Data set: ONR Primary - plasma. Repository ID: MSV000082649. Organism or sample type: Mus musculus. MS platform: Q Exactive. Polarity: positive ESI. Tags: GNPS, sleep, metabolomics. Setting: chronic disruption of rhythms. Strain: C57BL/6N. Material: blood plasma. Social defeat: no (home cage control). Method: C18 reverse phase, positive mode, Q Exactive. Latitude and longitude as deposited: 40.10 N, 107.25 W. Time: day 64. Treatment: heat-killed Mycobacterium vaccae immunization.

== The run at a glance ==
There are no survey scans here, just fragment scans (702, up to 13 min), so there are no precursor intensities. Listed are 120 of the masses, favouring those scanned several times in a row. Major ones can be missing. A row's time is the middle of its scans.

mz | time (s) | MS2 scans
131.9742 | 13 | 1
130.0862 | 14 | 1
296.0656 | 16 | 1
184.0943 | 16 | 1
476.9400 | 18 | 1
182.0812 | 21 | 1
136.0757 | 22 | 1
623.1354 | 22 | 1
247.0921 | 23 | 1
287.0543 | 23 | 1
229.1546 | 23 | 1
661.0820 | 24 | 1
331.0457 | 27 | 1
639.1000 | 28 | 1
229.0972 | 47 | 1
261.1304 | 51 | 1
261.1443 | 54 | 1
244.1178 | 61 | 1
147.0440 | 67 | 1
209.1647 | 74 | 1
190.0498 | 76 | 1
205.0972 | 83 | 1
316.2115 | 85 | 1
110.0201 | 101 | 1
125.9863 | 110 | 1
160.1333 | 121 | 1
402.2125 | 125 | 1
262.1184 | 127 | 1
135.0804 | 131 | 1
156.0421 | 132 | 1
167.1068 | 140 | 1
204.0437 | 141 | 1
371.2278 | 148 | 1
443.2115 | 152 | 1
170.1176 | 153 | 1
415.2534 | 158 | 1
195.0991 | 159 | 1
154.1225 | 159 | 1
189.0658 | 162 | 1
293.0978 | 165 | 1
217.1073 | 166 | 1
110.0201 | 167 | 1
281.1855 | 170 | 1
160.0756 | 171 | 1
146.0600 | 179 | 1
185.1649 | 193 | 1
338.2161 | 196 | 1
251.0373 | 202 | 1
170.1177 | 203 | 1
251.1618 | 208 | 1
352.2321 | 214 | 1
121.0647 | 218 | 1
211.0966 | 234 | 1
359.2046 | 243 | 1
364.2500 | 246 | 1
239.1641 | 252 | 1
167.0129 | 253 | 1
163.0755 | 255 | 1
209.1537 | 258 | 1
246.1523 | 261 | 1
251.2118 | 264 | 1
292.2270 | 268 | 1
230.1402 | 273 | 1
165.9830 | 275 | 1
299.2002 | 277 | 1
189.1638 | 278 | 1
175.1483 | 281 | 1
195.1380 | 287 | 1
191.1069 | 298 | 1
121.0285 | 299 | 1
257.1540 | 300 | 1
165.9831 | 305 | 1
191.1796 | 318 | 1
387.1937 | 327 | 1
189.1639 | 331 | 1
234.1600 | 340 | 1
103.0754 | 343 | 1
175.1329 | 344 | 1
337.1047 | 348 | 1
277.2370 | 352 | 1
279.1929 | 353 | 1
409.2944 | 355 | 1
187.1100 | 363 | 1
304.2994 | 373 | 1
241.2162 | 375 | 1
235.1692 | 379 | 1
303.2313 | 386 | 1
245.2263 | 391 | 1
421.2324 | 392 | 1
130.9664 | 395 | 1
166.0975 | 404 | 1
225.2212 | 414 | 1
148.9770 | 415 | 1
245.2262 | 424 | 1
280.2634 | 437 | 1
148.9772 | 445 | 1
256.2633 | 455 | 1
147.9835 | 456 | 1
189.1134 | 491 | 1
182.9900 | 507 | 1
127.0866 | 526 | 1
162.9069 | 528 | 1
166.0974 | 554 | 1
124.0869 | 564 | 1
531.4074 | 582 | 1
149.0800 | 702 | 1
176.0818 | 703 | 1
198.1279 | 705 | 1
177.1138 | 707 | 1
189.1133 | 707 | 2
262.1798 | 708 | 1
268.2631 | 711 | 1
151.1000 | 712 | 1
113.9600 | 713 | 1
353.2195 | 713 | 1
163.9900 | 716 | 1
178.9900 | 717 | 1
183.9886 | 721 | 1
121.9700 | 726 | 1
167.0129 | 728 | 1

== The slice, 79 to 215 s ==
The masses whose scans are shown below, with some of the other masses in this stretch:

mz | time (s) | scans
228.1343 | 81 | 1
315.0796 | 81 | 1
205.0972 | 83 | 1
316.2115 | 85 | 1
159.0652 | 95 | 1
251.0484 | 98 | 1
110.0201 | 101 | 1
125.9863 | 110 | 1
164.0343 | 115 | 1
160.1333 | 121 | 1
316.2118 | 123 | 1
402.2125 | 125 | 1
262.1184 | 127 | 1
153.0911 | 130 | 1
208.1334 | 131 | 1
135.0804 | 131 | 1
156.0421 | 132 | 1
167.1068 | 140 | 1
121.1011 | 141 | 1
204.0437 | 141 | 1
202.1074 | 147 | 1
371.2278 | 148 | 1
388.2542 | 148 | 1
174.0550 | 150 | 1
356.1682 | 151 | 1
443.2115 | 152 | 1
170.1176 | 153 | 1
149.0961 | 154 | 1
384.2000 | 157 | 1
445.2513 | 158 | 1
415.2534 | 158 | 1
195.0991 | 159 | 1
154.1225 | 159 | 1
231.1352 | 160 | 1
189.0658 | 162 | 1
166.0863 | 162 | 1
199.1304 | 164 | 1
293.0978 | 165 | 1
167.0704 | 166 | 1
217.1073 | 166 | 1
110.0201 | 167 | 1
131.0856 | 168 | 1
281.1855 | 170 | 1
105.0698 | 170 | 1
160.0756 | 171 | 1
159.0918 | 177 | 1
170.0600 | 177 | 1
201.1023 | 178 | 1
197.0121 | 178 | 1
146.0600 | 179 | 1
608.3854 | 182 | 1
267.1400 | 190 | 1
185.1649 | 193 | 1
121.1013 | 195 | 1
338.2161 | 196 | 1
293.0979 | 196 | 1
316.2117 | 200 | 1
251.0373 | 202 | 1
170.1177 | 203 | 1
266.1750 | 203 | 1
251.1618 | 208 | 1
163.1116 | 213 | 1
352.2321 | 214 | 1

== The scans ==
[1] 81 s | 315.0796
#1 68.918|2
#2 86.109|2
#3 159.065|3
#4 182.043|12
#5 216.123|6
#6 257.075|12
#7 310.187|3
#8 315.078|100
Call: Likely EDTA, O=C(O)CN(CCN(CC(=O)O)CC(=O)O)CC(=O)O (C10H16N2O8, [M+Na]+). Class: Carboxylic acids and derivatives.
Assigned peaks: m/z 159.065 C7H11O4+; m/z 182.043 C6H9NNaO4+; m/z 257.075 C8H14N2NaO6+; m/z 315.078 C10H16N2NaO8+ precursor
Ranked candidates for C10H16N2O8 [M+Na]+: EDTA, O=C(O)CN(CCN(CC(=O)O)CC(=O)O)CC(=O)O 83%; other 17%

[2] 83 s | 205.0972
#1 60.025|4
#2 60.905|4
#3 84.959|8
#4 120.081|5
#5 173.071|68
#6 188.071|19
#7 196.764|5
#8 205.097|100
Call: C11H13N2O2+; most likely C11H12N2O2 as [M+H]+. No structure assigned.
Assigned peaks: m/z 120.081 C8H10N+; m/z 173.071 C10H9N2O+; m/z 188.071 C11H10NO2+; m/z 205.097 C11H13N2O2+ precursor

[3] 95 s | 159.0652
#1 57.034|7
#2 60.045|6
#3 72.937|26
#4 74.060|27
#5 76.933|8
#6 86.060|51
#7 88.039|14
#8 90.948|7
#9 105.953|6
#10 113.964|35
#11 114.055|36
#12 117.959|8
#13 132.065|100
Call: Tentative composition C7H11O4+. The call may need more than this one scan. Some main peaks are unassigned, so the spectrum may be mixed.

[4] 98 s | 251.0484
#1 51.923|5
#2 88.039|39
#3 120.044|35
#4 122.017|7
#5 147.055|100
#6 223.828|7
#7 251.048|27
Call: C11H11N2O3S+; most likely C11H10N2O3S as [M+H]+. No structure assigned.
Assigned peaks: m/z 88.039 C3H6NO2+; m/z 120.044 C7H6NO+; m/z 147.055 C8H7N2O+; m/z 251.048 C11H11N2O3S+ precursor
Ranked candidates for C11H10N2O3S [M+H]+: O=C(O)C1CSC(c2nc3ccccc3o2)N1 (in silico) 5%; O=C(O)C1CSC2(N1)C(=O)Nc1ccccc12 3%; O=C(O)C1CSC2Nc3ccccc3C(=O)N21 (in silico) 3%; other 89%

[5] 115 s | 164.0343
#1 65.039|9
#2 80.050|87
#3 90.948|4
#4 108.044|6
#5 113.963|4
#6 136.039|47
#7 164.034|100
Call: Ion formula C8H6NO3+; adduct and structure open.
Assigned peaks: m/z 65.039 C5H5+; m/z 80.050 C5H6N+; m/z 108.044 C6H6NO+; m/z 136.039 C7H6NO2+; m/z 164.034 C8H6NO3+ precursor

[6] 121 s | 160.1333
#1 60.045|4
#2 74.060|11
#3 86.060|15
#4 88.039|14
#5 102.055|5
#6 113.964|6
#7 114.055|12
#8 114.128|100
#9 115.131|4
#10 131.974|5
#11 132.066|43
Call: Ion formula C8H18NO2+; adduct and structure open. Class: Carboxylic acids and derivatives.
Assigned peaks: m/z 60.045 C2H6NO+; m/z 74.060 C3H8NO+; m/z 86.060 C4H8NO+; m/z 88.039 C3H6NO2+; m/z 102.055 C4H8NO2+; m/z 114.128 C7H16N+

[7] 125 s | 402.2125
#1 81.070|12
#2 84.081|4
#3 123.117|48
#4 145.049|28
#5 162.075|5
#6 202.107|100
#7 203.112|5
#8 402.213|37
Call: Ion formula C19H32NO8+; adduct and structure open. Class: Carboxylic acids and derivatives.
Assigned peaks: m/z 81.070 C6H9+; m/z 84.081 C5H10N+; m/z 123.117 C9H15+; m/z 145.049 C6H9O4+; m/z 162.075 C6H12NO4+; m/z 202.107 C9H16NO4+; m/z 402.213 C19H32NO8+ precursor

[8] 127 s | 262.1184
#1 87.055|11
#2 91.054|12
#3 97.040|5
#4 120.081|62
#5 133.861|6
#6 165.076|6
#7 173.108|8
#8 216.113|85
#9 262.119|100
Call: C13H16N3O3+; most likely C13H15N3O3 as [M+H]+. No structure assigned. Class: Carboxylic acids and derivatives.
Assigned peaks: m/z 87.055 C3H7N2O+; m/z 91.054 C7H7+; m/z 97.040 C4H5N2O+; m/z 120.081 C8H10N+; m/z 173.108 C11H13N2+; m/z 216.113 C12H14N3O+; m/z 262.119 C13H16N3O3+ precursor

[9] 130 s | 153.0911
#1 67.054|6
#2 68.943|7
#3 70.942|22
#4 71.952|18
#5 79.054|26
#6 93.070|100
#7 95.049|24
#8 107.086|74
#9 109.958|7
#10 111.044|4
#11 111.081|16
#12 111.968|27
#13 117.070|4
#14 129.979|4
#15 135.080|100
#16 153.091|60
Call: Ion formula C9H13O2+; adduct and structure open.
Assigned peaks: m/z 67.054 C5H7+; m/z 79.054 C6H7+; m/z 93.070 C7H9+; m/z 95.049 C6H7O+; m/z 107.086 C8H11+; m/z 111.044 C6H7O2+; m/z 111.081 C7H11O+; m/z 117.070 C9H9+; m/z 135.080 C9H11O+; m/z 153.091 C9H13O2+ precursor

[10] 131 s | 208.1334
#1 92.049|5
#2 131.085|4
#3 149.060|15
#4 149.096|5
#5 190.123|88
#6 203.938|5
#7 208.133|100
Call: Ion formula C12H18NO2+; adduct and structure open.
Assigned peaks: m/z 92.049 C6H6N+; m/z 131.085 C10H11+; m/z 149.060 C9H9O2+; m/z 149.096 C10H13O+; m/z 190.123 C12H16NO+; m/z 208.133 C12H18NO2+ precursor

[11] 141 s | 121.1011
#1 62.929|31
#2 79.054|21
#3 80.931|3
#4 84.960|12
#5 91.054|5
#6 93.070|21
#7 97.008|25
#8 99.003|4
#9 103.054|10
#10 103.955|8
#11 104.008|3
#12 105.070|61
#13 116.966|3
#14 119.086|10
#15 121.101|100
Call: Ion formula C9H13+; adduct and structure open. Class: Benzene and substituted derivatives.
Assigned peaks: m/z 79.054 C6H7+; m/z 91.054 C7H7+; m/z 93.070 C7H9+; m/z 105.070 C8H9+; m/z 121.101 C9H13+ precursor

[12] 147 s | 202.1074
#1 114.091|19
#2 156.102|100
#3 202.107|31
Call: C9H16NO4+; most likely C9H15NO4 as [M+H]+. No structure assigned. Class: Carboxylic acids and derivatives.
Assigned peaks: m/z 114.091 C6H12NO+; m/z 156.102 C8H14NO2+; m/z 202.107 C9H16NO4+ precursor

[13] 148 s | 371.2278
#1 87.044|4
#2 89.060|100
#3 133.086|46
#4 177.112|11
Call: C16H34O9, seen as [M+H]+; assigned to Octaethylene glycol, OCCOCCOCCOCCOCCOCCOCCOCCO. Class: Organooxygen compounds.
Assigned peaks: m/z 87.044 C4H7O2+; m/z 89.060 C4H9O2+; m/z 133.086 C6H13O3+; m/z 177.112 C8H17O4+
Ranked candidates for C16H34O9 [M+H]+: Octaethylene glycol, OCCOCCOCCOCCOCCOCCOCCOCCO 92%; other 8%

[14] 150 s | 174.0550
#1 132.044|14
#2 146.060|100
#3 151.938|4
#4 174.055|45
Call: Ion formula C10H8NO2+; adduct and structure open.
Assigned peaks: m/z 132.044 C8H6NO+; m/z 146.060 C9H8NO+; m/z 174.055 C10H8NO2+ precursor
Ranked candidates: (2-oxo-2,3-dihydro-1H-indol-3-yl)acetic acid, O=C(O)CC1C(O)=Nc2ccccc21 as [M+H-H2O]+ 26%; N-Phenylmaleimide, O=C1C=CC(=O)N1c1ccccc1 as [M+H]+ 4%; other 70%

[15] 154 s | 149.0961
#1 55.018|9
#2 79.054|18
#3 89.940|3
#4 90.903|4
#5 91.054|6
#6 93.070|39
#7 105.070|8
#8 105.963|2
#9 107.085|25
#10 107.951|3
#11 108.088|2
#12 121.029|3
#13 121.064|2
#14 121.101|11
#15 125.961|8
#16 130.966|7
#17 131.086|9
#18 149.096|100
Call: Ion formula C10H13O+; adduct and structure open.
Assigned peaks: m/z 55.018 C3H3O+; m/z 79.054 C6H7+; m/z 91.054 C7H7+; m/z 93.070 C7H9+; m/z 105.070 C8H9+; m/z 107.085 C8H11+; m/z 121.064 C8H9O+; m/z 121.101 C9H13+; m/z 131.086 C10H11+; m/z 149.096 C10H13O+ precursor

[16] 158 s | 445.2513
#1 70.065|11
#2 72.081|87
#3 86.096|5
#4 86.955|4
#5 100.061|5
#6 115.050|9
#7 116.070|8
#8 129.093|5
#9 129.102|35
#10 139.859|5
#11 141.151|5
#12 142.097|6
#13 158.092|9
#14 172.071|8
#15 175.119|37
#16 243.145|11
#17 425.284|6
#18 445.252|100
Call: C17H33N8O6+; most likely C17H32N8O6 as [M+H]+. No structure assigned. Class: Polypeptides.
Assigned peaks: m/z 70.065 C4H8N+; m/z 72.081 C4H10N+; m/z 86.096 C5H12N+; m/z 115.050 C4H7N2O2+; m/z 116.070 C5H10NO2+; m/z 129.102 C6H13N2O+; m/z 142.097 C6H12N3O+; m/z 158.092 C6H12N3O2+; m/z 172.071 C6H10N3O3+; m/z 175.119 C6H15N4O2+; m/z 243.145 C10H19N4O3+; m/z 445.252 C17H33N8O6+ precursor

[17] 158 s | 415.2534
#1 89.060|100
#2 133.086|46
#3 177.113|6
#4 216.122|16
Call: C18H38O10, seen as [M+H]+; assigned to Nonaethylene glycol, OCCOCCOCCOCCOCCOCCOCCOCCOCCO.
Assigned peaks: m/z 89.060 C4H9O2+; m/z 133.086 C6H13O3+
Ranked candidates for C18H38O10 [M+H]+: Nonaethylene glycol, OCCOCCOCCOCCOCCOCCOCCOCCOCCO 91%; other 9%

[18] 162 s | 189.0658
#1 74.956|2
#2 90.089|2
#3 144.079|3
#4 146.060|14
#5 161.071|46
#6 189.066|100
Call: C10H9N2O2+; most likely C10H8N2O2 as [M+H]+. No structure assigned.
Assigned peaks: m/z 146.060 C9H8NO+; m/z 161.071 C9H9N2O+; m/z 189.066 C10H9N2O2+ precursor

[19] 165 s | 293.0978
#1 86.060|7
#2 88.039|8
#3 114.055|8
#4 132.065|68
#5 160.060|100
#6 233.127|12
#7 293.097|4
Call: C10H16N2O8, seen as [M+H]+. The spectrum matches EDTA, O=C(O)CN(CCN(CC(=O)O)CC(=O)O)CC(=O)O (MSI level 2). Belongs to Carboxylic acids and derivatives.
Assigned peaks: m/z 86.060 C4H8NO+; m/z 88.039 C3H6NO2+; m/z 114.055 C5H8NO2+; m/z 132.065 C5H10NO3+; m/z 160.060 C6H10NO4+; m/z 293.097 C10H17N2O8+ precursor

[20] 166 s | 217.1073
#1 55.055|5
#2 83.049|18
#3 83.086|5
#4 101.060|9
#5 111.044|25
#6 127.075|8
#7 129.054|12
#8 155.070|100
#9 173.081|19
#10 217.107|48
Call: C10H17O5+; most likely C10H16O5 as [M+H]+. No structure assigned.
Assigned peaks: m/z 55.055 C4H7+; m/z 83.049 C5H7O+; m/z 83.086 C6H11+; m/z 101.060 C5H9O2+; m/z 111.044 C6H7O2+; m/z 127.075 C7H11O2+; m/z 129.054 C6H9O3+; m/z 155.070 C8H11O3+; m/z 173.081 C8H13O4+; m/z 217.107 C10H17O5+ precursor

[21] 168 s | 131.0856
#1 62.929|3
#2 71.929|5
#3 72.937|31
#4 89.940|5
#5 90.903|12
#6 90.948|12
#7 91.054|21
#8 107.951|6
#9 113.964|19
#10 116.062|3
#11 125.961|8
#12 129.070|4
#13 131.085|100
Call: Tentative composition C10H11+.

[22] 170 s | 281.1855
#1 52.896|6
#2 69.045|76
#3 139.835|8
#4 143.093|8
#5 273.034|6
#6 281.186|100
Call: C15H25N2O3+; most likely C15H24N2O3 as [M+H]+. No structure assigned.
Assigned peaks: m/z 69.045 C3H5N2+; m/z 281.186 C15H25N2O3+ precursor

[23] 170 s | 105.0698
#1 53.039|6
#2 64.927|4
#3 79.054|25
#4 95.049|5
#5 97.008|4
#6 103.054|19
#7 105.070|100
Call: Ion formula C8H9+; adduct and structure open.
Assigned peaks: m/z 53.039 C4H5+; m/z 79.054 C6H7+; m/z 105.070 C8H9+ precursor

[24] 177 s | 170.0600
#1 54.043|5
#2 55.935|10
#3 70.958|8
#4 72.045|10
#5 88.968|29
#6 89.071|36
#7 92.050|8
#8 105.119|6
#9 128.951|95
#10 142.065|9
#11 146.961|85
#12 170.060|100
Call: Ion formula C11H8NO+; adduct and structure open.

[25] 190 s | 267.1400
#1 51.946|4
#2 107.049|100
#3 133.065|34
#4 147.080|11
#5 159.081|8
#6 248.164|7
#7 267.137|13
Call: Tentative composition C18H19O2+.
Assigned peaks: m/z 107.049 C7H7O+; m/z 133.065 C9H9O+; m/z 147.080 C10H11O+; m/z 159.081 C11H11O+; m/z 267.137 C18H19O2+ precursor
Ranked candidates for C18H22O4 [M+H-2H2O]+: Enterodiol, OCC(Cc1cccc(O)c1)C(CO)Cc1cccc(O)c1 20%; other 80%

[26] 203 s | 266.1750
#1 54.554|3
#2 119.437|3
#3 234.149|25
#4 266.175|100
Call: C15H24NO3+; most likely C15H23NO3 as [M+H]+. No structure assigned. A better scan would help confirm this.
Assigned peaks: m/z 234.149 C14H20NO2+; m/z 266.175 C15H24NO3+ precursor

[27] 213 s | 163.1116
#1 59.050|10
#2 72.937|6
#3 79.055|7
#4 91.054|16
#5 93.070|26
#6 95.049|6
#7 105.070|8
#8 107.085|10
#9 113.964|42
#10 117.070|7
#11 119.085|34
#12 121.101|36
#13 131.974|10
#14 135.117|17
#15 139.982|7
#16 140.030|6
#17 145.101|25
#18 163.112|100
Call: Ion formula C11H15O+; adduct and structure open.
Assigned peaks: m/z 59.050 C3H7O+; m/z 79.055 C6H7+; m/z 91.054 C7H7+; m/z 93.070 C7H9+; m/z 95.049 C6H7O+; m/z 105.070 C8H9+; m/z 107.085 C8H11+; m/z 117.070 C9H9+; m/z 119.085 C9H11+; m/z 121.101 C9H13+; m/z 135.117 C10H15+; m/z 145.101 C11H13+; m/z 163.112 C11H15O+ precursor

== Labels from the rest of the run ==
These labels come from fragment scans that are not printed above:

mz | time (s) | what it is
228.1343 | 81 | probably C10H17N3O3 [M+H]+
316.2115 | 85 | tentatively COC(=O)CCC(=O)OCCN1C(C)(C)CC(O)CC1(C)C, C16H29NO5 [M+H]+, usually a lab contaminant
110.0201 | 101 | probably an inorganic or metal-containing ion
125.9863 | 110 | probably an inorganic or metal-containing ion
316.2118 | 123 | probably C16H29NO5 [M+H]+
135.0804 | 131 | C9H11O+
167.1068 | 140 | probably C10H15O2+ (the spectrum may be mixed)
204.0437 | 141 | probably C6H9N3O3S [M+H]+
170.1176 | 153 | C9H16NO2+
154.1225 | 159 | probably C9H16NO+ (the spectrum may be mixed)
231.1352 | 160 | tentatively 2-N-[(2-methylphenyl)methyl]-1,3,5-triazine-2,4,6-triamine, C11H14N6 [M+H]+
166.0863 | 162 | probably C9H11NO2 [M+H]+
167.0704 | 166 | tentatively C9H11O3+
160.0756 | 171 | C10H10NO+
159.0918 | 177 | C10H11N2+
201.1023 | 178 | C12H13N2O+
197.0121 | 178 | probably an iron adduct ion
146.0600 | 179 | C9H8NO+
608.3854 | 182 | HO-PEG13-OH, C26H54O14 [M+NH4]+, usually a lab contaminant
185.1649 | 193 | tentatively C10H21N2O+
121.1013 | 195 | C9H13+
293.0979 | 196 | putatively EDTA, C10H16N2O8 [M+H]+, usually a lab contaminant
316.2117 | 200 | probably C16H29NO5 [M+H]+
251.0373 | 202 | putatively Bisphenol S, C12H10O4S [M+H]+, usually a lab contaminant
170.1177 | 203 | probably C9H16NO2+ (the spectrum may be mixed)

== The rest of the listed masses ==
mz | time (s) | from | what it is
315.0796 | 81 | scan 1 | likely EDTA, C10H16N2O8 [M+Na]+, usually a lab contaminant
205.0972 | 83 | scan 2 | probably C11H12N2O2 [M+H]+
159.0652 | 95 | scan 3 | tentatively C7H11O4+ (the spectrum may be mixed)
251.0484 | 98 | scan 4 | probably C11H10N2O3S [M+H]+
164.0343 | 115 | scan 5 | C8H6NO3+
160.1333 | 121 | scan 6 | C8H18NO2+
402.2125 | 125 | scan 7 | C19H32NO8+
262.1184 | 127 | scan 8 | probably C13H15N3O3 [M+H]+
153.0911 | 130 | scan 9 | C9H13O2+
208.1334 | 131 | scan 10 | C12H18NO2+
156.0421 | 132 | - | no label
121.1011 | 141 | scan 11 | C9H13+
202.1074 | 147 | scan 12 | probably C9H15NO4 [M+H]+
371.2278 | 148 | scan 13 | Octaethylene glycol, C16H34O9 [M+H]+, usually a lab contaminant
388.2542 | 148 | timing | probably [M+NH4]+ of the molecule that gives 371.2278 (Octaethylene glycol), usually a lab contaminant
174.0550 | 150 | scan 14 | C10H8NO2+
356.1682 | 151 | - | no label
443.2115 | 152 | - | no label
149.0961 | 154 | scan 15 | C10H13O+
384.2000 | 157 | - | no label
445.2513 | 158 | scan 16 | probably C17H32N8O6 [M+H]+
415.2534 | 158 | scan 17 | Nonaethylene glycol, C18H38O10 [M+H]+, usually a lab contaminant
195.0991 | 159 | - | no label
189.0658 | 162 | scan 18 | probably C10H8N2O2 [M+H]+
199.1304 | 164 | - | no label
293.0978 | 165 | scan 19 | putatively EDTA, C10H16N2O8 [M+H]+, usually a lab contaminant
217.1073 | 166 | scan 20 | probably C10H16O5 [M+H]+
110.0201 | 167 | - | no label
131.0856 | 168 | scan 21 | tentatively C10H11+
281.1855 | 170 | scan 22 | probably C15H24N2O3 [M+H]+
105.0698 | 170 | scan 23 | C8H9+
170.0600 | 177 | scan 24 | probably C11H8NO+
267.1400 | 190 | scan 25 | tentatively C18H19O2+
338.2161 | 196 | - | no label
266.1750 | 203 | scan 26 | probably C15H23NO3 [M+H]+
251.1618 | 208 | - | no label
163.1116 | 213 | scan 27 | C11H15O+
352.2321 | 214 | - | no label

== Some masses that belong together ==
- At 148 s, 2 masses probably come from one molecule, Octaethylene glycol (C16H34O9), usually a lab contaminant: 371.2278 [M+H]+ and 388.2542 [M+NH4]+.